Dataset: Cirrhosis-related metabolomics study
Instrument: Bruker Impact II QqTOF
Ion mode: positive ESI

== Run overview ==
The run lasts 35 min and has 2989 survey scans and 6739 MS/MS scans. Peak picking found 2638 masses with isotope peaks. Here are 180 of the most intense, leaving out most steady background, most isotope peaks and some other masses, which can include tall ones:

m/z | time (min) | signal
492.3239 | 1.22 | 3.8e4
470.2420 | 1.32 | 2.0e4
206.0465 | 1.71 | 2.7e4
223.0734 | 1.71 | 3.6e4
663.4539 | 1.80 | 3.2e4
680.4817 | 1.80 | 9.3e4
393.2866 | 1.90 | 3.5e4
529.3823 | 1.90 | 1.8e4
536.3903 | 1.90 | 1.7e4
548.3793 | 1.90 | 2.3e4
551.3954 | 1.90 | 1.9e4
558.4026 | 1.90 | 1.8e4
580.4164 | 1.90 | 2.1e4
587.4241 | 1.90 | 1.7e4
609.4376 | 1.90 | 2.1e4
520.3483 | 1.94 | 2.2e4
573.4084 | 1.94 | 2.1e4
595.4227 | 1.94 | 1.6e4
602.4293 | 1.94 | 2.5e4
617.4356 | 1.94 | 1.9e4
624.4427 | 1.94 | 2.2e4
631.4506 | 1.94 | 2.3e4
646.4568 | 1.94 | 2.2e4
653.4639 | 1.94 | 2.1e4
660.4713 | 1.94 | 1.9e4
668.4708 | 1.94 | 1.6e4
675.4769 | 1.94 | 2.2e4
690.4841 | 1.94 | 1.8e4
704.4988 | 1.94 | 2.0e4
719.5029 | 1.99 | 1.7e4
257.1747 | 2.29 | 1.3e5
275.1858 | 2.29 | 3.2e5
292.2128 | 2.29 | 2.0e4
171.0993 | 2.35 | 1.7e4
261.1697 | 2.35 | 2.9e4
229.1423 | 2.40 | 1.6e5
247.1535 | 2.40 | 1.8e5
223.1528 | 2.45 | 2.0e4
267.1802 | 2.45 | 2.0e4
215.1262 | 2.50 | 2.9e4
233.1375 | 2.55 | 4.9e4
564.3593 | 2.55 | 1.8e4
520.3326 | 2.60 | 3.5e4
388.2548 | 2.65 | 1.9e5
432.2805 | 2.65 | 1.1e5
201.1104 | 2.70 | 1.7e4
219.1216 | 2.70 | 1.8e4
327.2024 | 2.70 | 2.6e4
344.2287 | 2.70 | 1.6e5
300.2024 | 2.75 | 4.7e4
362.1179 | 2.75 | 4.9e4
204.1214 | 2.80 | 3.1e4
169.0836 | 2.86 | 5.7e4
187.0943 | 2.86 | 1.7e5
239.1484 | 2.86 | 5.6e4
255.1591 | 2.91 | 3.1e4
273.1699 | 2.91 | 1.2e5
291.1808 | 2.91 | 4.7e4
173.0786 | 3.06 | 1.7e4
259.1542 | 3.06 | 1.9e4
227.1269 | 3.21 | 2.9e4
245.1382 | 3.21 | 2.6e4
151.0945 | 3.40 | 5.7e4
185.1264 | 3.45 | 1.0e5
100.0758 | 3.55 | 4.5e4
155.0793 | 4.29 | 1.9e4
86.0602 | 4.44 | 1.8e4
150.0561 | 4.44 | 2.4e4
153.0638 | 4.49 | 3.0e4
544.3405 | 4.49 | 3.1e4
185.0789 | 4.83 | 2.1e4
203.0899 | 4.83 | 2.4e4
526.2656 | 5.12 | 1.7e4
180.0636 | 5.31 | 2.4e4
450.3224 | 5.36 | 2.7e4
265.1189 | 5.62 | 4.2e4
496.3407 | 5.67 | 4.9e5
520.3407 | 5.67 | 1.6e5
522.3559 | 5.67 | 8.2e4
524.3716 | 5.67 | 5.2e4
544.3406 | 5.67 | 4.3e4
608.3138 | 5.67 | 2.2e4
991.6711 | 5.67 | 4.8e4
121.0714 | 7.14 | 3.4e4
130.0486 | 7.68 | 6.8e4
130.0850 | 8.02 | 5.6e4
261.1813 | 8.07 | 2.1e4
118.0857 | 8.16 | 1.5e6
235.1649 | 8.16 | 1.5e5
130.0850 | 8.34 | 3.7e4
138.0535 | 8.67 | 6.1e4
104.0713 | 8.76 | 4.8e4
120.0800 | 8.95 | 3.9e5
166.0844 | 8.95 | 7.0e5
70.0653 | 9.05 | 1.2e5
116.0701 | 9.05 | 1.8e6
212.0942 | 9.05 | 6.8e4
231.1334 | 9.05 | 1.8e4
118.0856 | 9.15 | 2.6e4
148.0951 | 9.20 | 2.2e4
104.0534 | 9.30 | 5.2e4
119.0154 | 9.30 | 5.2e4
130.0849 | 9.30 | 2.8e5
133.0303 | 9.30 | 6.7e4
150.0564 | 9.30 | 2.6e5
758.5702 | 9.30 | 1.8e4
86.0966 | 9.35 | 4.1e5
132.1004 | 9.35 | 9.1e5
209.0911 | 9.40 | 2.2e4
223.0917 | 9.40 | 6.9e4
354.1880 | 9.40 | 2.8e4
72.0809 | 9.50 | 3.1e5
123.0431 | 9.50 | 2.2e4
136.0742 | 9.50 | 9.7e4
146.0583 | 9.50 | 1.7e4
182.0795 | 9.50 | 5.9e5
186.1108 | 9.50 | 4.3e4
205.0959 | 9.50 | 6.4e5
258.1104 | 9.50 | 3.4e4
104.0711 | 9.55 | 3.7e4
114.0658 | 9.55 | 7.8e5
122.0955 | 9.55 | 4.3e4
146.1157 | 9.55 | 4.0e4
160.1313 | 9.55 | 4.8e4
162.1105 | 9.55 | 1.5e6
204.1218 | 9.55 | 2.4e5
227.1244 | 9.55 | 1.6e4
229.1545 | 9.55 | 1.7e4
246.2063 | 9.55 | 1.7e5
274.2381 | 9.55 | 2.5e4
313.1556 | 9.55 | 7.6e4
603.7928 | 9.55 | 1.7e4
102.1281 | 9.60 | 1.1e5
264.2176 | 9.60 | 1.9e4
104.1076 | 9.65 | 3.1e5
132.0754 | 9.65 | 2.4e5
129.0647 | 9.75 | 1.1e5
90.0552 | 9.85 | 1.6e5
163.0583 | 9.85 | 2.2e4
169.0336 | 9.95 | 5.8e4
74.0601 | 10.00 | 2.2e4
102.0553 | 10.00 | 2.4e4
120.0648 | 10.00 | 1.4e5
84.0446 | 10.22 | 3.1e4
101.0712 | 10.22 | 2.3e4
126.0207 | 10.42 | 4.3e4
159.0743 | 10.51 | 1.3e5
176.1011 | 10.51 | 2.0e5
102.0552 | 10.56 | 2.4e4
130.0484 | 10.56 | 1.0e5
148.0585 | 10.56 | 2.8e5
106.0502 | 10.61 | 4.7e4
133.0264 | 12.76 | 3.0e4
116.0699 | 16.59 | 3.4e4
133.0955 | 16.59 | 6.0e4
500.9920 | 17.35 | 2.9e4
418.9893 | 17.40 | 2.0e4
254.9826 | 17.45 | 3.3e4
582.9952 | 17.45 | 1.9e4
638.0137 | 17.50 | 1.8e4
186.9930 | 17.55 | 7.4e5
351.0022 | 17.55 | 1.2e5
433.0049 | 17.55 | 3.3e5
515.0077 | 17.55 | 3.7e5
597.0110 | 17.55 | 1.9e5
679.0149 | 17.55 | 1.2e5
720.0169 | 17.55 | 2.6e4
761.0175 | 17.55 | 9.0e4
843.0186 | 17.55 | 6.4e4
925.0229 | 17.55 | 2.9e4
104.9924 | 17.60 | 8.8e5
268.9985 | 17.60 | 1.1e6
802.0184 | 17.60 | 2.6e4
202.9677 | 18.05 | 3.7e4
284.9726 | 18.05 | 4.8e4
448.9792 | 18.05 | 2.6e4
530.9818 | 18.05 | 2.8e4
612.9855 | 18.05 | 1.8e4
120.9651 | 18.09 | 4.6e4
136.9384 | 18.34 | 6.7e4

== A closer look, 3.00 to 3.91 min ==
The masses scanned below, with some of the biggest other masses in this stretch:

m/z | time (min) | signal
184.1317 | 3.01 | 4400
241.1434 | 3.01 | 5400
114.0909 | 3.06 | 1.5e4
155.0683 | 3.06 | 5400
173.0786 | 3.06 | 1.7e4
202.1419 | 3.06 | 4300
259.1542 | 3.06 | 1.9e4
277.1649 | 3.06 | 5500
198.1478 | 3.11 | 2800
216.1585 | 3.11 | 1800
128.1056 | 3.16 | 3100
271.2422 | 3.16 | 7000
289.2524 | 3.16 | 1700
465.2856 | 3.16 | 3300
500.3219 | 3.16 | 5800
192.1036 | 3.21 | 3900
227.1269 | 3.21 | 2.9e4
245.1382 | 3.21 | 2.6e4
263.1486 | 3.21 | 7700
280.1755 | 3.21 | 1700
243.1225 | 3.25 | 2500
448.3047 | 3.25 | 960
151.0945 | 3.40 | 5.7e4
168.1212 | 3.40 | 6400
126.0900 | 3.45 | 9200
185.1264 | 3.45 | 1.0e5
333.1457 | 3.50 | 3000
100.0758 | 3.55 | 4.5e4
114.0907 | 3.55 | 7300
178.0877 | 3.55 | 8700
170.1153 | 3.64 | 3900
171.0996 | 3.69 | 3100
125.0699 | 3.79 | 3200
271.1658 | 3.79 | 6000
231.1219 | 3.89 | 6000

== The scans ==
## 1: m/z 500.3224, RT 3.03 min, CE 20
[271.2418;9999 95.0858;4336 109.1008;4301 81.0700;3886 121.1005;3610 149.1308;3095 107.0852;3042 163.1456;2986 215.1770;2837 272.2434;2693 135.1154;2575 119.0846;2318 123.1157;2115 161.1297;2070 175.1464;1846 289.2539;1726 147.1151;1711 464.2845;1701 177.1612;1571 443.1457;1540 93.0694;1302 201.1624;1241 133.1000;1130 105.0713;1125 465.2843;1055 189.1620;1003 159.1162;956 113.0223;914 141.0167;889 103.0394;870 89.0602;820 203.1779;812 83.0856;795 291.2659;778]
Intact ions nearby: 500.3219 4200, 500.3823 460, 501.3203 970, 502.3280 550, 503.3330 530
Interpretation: C26H46NO8+; most likely C26H42O8 as [M+NH4]+. No structure assigned.
Peak formulas, by exact mass:
  465.2843 = C26H41O7+ loss of H2O + NH3
  291.2659 = C20H35O+
  289.2539 = C20H33O+
  271.2418 = C20H31+
  215.1770 = C16H23+
  203.1779 = C15H23+
  201.1624 = C15H21+
  189.1620 = C14H21+
  175.1464 = C13H19+
  159.1162 = C12H15+
  149.1308 = C11H17+
  147.1151 = C11H15+
  141.0167 = C6H5O4+
  135.1154 = C10H15+
  133.1000 = C10H13+
  123.1157 = C9H15+
  121.1005 = C9H13+
  119.0846 = C9H11+
  113.0223 = C5H5O3+
  109.1008 = C8H13+
  107.0852 = C8H11+
  105.0713 = C8H9+
  103.0394 = C4H7O3+
  95.0858 = C7H11+
  93.0694 = C7H9+
  89.0602 = C4H9O2+
  83.0856 = C6H11+
  81.0700 = C6H9+

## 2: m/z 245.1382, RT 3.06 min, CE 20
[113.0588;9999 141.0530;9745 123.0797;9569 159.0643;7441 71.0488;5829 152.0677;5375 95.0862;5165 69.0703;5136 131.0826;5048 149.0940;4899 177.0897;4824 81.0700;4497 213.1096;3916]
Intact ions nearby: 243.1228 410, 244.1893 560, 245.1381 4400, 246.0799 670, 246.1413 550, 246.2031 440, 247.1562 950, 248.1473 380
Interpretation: C12H21O5+; most likely C12H22O6 as [M+H-H2O]+. No structure assigned. Another ion of the same compound would help confirm this.
Peak formulas, by exact mass:
  213.1096 = C11H17O4+ loss of CH4O
  177.0897 = C11H13O2+
  159.0643 = C7H11O4+ loss of C5H10O
  149.0940 = C10H13O+
  141.0530 = C7H9O3+ loss of C5H12O2
  123.0797 = C8H11O+ loss of C4H10O4
  113.0588 = C6H9O2+ loss of C6H12O3
  95.0862 = C7H11+ loss of C5H10O5
  81.0700 = C6H9+ loss of C6H12O5
  71.0488 = C4H7O+ loss of C8H14O4
  69.0703 = C5H9+ loss of C7H12O5

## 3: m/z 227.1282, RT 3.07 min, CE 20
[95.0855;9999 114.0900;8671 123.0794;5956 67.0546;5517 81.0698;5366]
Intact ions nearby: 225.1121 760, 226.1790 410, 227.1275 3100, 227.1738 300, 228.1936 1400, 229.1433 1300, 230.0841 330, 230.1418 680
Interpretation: Appears at about the same time as scan 2, and together they fit one molecule, C12H22O6, as [M+H-H2O]+ there and [M+H-2H2O]+ here. The ion is then C12H19O4+.
Peak formulas, by exact mass:
  123.0794 = C8H11O+ loss of C4H8O3
  95.0855 = C7H11+ loss of C5H8O4
  81.0698 = C6H9+ loss of C6H10O4
  67.0546 = C5H7+ loss of C7H12O4

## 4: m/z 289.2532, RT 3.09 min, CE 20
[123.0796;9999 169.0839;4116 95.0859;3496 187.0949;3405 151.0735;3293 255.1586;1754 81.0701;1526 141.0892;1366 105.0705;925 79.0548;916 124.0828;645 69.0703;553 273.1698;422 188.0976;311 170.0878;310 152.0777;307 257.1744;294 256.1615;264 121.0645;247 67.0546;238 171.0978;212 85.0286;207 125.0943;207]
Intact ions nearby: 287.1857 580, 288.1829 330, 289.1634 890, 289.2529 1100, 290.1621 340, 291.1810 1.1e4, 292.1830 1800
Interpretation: Appears at about the same time as scan 1, whose fragments include this mass, so it may be a piece broken off in the ion source. Going by this scan only: Ion formula probably C20H33O+.
Peak formulas, by exact mass:
  123.0796 = C8H11O+ loss of C12H22
  105.0705 = C8H9+ loss of C12H24O
  95.0859 = C7H11+ loss of C13H22O
  81.0701 = C6H9+
  79.0548 = C6H7+
  69.0703 = C5H9+
Candidates for C20H32O [M+H]+, with the chance of each:
  Ethylestrenol, CCC1(O)CCC2C3CCC4=CCCCC4C3CCC21C (22%)
  CC1=CCC2(C)CCC(C(C)C)C2CCC(C)C=CC1=O (5%)
  other (73%)

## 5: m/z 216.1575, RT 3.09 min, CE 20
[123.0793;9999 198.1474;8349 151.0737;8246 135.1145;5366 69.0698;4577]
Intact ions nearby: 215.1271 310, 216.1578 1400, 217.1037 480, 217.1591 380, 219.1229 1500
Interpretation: Composition C11H22NO3+; not identified further. This scan alone may not settle the call.
Peak formulas, by exact mass:
  198.1474 = C11H20NO2+ loss of H2O
  123.0793 = C8H11O+
  69.0698 = C5H9+ loss of C6H13NO3

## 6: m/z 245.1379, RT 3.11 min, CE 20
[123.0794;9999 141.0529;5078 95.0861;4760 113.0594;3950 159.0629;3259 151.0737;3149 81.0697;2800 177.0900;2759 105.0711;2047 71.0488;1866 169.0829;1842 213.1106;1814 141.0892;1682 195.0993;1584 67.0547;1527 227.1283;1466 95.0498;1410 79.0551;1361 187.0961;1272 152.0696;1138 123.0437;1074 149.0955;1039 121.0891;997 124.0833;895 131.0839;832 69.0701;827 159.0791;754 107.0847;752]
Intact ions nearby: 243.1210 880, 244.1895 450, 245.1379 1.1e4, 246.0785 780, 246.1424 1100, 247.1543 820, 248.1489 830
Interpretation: C12H21O5+; most likely C12H20O5 as [M+H]+. No structure assigned.
Peak formulas, by exact mass:
  227.1283 = C12H19O4+ loss of H2O
  213.1106 = C11H17O4+ loss of CH4O
  195.0993 = C11H15O3+
  187.0961 = C9H15O4+ loss of C3H6O
  177.0900 = C11H13O2+
  159.0791 = C11H11O+
  151.0737 = C9H11O2+
  149.0955 = C10H13O+
  141.0892 = C8H13O2+ loss of C4H8O3
  141.0529 = C7H9O3+ loss of C5H12O2
  131.0839 = C10H11+
  123.0794 = C8H11O+ loss of C4H10O4
  123.0437 = C7H7O2+
  113.0594 = C6H9O2+ loss of C6H12O3
  107.0847 = C8H11+ loss of C4H10O5
  105.0711 = C8H9+
  95.0861 = C7H11+ loss of C5H10O5
  95.0498 = C6H7O+ loss of C6H14O4
  81.0697 = C6H9+ loss of C6H12O5
  79.0551 = C6H7+ loss of C6H14O5
  71.0488 = C4H7O+ loss of C8H14O4
  69.0701 = C5H9+ loss of C7H12O5
  67.0547 = C5H7+ loss of C7H14O5

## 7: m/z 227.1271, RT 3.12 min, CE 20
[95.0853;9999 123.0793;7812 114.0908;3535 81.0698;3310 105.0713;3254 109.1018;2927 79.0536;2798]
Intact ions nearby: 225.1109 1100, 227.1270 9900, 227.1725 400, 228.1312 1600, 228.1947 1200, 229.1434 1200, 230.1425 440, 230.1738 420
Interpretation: Elutes with scan 2, and the two masses fit one molecule, C12H22O6, as [M+H-H2O]+ there and [M+H-2H2O]+ here. So this ion is probably C12H19O4+.
Peak formulas, by exact mass:
  123.0793 = C8H11O+ loss of C4H8O3
  109.1018 = C8H13+ loss of C4H6O4
  105.0713 = C8H9+ loss of C4H10O4
  95.0853 = C7H11+ loss of C5H8O4
  81.0698 = C6H9+ loss of C6H10O4
  79.0536 = C6H7+ loss of C6H12O4

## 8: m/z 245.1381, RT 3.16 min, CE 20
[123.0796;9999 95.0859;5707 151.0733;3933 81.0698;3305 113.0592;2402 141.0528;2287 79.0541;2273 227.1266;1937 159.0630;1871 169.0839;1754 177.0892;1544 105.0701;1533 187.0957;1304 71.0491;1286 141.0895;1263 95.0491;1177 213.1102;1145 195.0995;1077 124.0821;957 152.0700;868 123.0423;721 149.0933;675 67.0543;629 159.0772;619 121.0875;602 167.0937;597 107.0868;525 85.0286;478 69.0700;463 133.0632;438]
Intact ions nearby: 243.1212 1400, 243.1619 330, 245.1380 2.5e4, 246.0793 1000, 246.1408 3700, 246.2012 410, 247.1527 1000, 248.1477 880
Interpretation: C12H21O5+; most likely C12H20O5 as [M+H]+. No structure assigned.
Peak formulas, by exact mass:
  227.1266 = C12H19O4+ loss of H2O
  213.1102 = C11H17O4+ loss of CH4O
  195.0995 = C11H15O3+
  187.0957 = C9H15O4+ loss of C3H6O
  177.0892 = C11H13O2+
  169.0839 = C9H13O3+ loss of C3H8O2
  159.0630 = C7H11O4+ loss of C5H10O
  151.0733 = C9H11O2+
  141.0895 = C8H13O2+ loss of C4H8O3
  141.0528 = C7H9O3+ loss of C5H12O2
  133.0632 = C9H9O+
  123.0796 = C8H11O+ loss of C4H10O4
  123.0423 = C7H7O2+
  121.0875 = C5H13O3+ loss of C7H8O2
  113.0592 = C6H9O2+ loss of C6H12O3
  107.0868 = C8H11+ loss of C4H10O5
  105.0701 = C8H9+
  95.0859 = C7H11+ loss of C5H10O5
  95.0491 = C6H7O+ loss of C6H14O4
  85.0286 = C4H5O2+ loss of C8H16O3
  81.0698 = C6H9+ loss of C6H12O5
  79.0541 = C6H7+ loss of C6H14O5
  71.0491 = C4H7O+ loss of C8H14O4
  69.0700 = C5H9+ loss of C7H12O5
  67.0543 = C5H7+ loss of C7H14O5

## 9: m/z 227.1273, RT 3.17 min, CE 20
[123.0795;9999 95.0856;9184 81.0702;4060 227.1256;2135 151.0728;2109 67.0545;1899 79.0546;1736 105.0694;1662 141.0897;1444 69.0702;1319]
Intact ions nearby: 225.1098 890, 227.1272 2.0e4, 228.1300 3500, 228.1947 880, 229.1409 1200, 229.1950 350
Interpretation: Comes out with scan 2, and the two masses fit one molecule, C12H22O6, as [M+H-H2O]+ there and [M+H-2H2O]+ here. So this ion is probably C12H19O4+.
Peak formulas, by exact mass:
  227.1256 = C12H19O4+ precursor
  141.0897 = C8H13O2+ loss of C4H6O2
  123.0795 = C8H11O+ loss of C4H8O3
  105.0694 = C8H9+ loss of C4H10O4
  95.0856 = C7H11+ loss of C5H8O4
  81.0702 = C6H9+ loss of C6H10O4
  79.0546 = C6H7+ loss of C6H12O4
  69.0702 = C5H9+ loss of C7H10O4
  67.0545 = C5H7+ loss of C7H12O4

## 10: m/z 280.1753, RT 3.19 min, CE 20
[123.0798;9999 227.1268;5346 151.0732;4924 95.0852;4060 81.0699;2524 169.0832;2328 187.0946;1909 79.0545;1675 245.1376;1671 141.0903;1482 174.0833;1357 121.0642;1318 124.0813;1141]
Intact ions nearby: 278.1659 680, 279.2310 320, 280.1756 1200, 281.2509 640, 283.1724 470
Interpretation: Elutes with scan 2, and the two masses fit one molecule, C12H22O6, as [M+H-H2O]+ there and [M+NH4]+ here. So this ion is probably C12H26NO6+.
Peak formulas, by exact mass:
  245.1376 = C12H21O5+ loss of H2O + NH3
  227.1268 = C12H19O4+ loss of 2 H2O + NH3
  187.0946 = C9H15O4+
  151.0732 = C9H11O2+
  141.0903 = C8H13O2+
  123.0798 = C8H11O+
  121.0642 = C8H9O+
  95.0852 = C7H11+
  81.0699 = C6H9+
  79.0545 = C6H7+

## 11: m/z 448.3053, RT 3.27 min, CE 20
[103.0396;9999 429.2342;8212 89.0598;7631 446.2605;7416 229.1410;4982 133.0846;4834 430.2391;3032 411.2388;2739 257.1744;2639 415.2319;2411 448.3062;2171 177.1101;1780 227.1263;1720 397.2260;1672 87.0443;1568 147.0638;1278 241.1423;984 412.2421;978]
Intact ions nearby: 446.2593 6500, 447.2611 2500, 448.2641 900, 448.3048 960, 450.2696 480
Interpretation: Ion formula probably C26H42NO5+. Another ion of the same compound would help confirm this.
Peak formulas, by exact mass:
  448.3062 = C26H42NO5+ precursor
  257.1744 = C14H25O4+ loss of C12H17NO
  241.1423 = C13H21O4+
  229.1410 = C12H21O4+
  227.1263 = C12H19O4+
  147.0638 = C6H11O4+
  103.0396 = C4H7O3+
  87.0443 = C4H7O2+

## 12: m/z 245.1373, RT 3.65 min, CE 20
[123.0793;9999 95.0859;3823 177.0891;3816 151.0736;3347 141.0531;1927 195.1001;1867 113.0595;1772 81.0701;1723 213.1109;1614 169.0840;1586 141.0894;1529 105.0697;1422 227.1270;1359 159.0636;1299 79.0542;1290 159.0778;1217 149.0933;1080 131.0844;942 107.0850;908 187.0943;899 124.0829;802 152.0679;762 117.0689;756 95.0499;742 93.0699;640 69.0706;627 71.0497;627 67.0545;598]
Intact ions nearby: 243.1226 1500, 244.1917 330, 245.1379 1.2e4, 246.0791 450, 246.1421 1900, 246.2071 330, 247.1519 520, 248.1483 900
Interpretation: Composition C12H21O5+; not identified further.
Peak formulas, by exact mass:
  227.1270 = C12H19O4+ loss of H2O
  213.1109 = C11H17O4+ loss of CH4O
  195.1001 = C11H15O3+
  187.0943 = C9H15O4+ loss of C3H6O
  177.0891 = C11H13O2+
  169.0840 = C9H13O3+ loss of C3H8O2
  159.0636 = C7H11O4+ loss of C5H10O
  151.0736 = C9H11O2+
  141.0894 = C8H13O2+ loss of C4H8O3
  141.0531 = C7H9O3+ loss of C5H12O2
  131.0844 = C10H11+
  123.0793 = C8H11O+ loss of C4H10O4
  117.0689 = C9H9+
  113.0595 = C6H9O2+ loss of C6H12O3
  107.0850 = C8H11+ loss of C4H10O5
  105.0697 = C8H9+
  95.0859 = C7H11+ loss of C5H10O5
  95.0499 = C6H7O+ loss of C6H14O4
  93.0699 = C7H9+ loss of C5H12O5
  81.0701 = C6H9+ loss of C6H12O5
  79.0542 = C6H7+ loss of C6H14O5
  71.0497 = C4H7O+ loss of C8H14O4
  69.0706 = C5H9+ loss of C7H12O5
  67.0545 = C5H7+ loss of C7H14O5

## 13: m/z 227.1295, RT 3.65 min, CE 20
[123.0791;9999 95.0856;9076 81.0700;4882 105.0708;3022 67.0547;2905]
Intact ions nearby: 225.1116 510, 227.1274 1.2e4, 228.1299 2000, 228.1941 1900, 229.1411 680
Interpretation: This mass peaks at the same time as that of scan 2, and the two masses fit one molecule, C12H22O6, as [M+H-H2O]+ there and [M+H-2H2O]+ here. The ion is then C12H19O4+.
Peak formulas, by exact mass:
  123.0791 = C8H11O+ loss of C4H8O3
  105.0708 = C8H9+ loss of C4H10O4
  95.0856 = C7H11+ loss of C5H8O4
  81.0700 = C6H9+ loss of C6H10O4
  67.0547 = C5H7+ loss of C7H12O4

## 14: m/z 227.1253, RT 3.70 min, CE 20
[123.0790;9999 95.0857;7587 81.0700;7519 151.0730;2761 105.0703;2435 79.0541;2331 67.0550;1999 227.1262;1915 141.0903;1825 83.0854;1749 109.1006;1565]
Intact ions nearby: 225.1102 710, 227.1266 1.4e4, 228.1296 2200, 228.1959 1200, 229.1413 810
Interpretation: This mass peaks at the same time as that of scan 2, and the two masses fit one molecule, C12H22O6, as [M+H-H2O]+ there and [M+H-2H2O]+ here. That would make the ion C12H19O4+.
Peak formulas, by exact mass:
  227.1262 = C12H19O4+ precursor
  141.0903 = C8H13O2+ loss of C4H6O2
  123.0790 = C8H11O+ loss of C4H8O3
  109.1006 = C8H13+ loss of C4H6O4
  105.0703 = C8H9+ loss of C4H10O4
  95.0857 = C7H11+ loss of C5H8O4
  83.0854 = C6H11+ loss of C6H8O4
  81.0700 = C6H9+ loss of C6H10O4
  79.0541 = C6H7+ loss of C6H12O4
  67.0550 = C5H7+ loss of C7H12O4

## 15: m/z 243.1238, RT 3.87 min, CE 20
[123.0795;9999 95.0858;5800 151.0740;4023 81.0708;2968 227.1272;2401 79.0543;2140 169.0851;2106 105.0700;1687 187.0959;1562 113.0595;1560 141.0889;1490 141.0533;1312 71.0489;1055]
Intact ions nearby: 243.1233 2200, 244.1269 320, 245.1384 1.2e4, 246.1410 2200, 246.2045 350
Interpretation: Composition C12H19O5+; not identified further.
Peak formulas, by exact mass:
  187.0959 = C9H15O4+ loss of C3H4O
  169.0851 = C9H13O3+ loss of C3H6O2
  151.0740 = C9H11O2+ loss of C3H8O3
  141.0889 = C8H13O2+ loss of C4H6O3
  141.0533 = C7H9O3+ loss of C5H10O2
  123.0795 = C8H11O+ loss of C4H8O4
  113.0595 = C6H9O2+ loss of C6H10O3
  105.0700 = C8H9+ loss of C4H10O5
  95.0858 = C7H11+ loss of C5H8O5
  81.0708 = C6H9+ loss of C6H10O5
  79.0543 = C6H7+ loss of C6H12O5
  71.0489 = C4H7O+ loss of C8H12O4

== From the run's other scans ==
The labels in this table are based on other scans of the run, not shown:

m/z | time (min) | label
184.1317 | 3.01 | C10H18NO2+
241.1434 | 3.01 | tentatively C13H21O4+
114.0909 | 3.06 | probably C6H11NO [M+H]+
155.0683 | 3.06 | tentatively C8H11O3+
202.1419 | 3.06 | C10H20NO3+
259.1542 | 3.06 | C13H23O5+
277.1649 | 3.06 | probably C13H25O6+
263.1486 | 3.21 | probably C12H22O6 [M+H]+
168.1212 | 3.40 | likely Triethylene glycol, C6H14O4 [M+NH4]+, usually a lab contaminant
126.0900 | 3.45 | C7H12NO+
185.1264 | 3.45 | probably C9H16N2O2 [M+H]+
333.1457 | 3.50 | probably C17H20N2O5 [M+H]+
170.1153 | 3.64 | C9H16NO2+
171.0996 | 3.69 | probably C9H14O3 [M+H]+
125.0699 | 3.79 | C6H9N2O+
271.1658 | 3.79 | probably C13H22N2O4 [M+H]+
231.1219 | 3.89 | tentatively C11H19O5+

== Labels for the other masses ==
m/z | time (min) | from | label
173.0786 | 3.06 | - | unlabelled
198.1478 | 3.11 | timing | probably an in-source fragment of the molecule that gives 216.1585 (C11H22NO3+)
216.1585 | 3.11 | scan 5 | probably C11H22NO3+
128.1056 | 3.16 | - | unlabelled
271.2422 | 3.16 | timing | probably an in-source fragment of the molecule that gives 500.3219 (C26H42O8)
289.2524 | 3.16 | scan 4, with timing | C20H33O+, probably an in-source fragment of the molecule that gives 500.3219 (C26H42O8)
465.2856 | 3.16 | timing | probably [M+H-H2O]+ of the molecule that gives 500.3219 (C26H42O8)
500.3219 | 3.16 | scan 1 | probably C26H42O8 [M+NH4]+
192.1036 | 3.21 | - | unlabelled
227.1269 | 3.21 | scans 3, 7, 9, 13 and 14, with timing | probably [M+H-2H2O]+ of the molecule that gives 263.1486 (C12H22O6)
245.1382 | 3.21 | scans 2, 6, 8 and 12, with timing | probably [M+H-H2O]+ of the molecule that gives 263.1486 (C12H22O6)
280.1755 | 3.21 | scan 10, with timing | probably [M+NH4]+ of the molecule that gives 263.1486 (C12H22O6)
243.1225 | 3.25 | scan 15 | C12H19O5+
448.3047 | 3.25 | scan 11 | tentatively C26H42NO5+
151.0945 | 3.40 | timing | probably [M+H]+ of the molecule that gives 168.1212 (likely Triethylene glycol), usually a lab contaminant
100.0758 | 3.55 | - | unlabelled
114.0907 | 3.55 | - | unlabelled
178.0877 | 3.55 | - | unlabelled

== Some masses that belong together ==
- At 3.16 min, 4 masses probably come from one molecule, C26H42O8: 500.3219 [M+NH4]+, 465.2856 [M+H-H2O]+, 271.2422 fragment and 289.2524 fragment.
- At 3.21 min, 4 masses probably come from one molecule, C12H22O6: 263.1486 [M+H]+, 280.1755 [M+NH4]+, 245.1382 [M+H-H2O]+ and 227.1269 [M+H-2H2O]+.
- At 3.40 min, 2 masses probably come from one molecule, likely Triethylene glycol (C6H14O4), usually a lab contaminant: 168.1212 [M+NH4]+ and 151.0945 [M+H]+.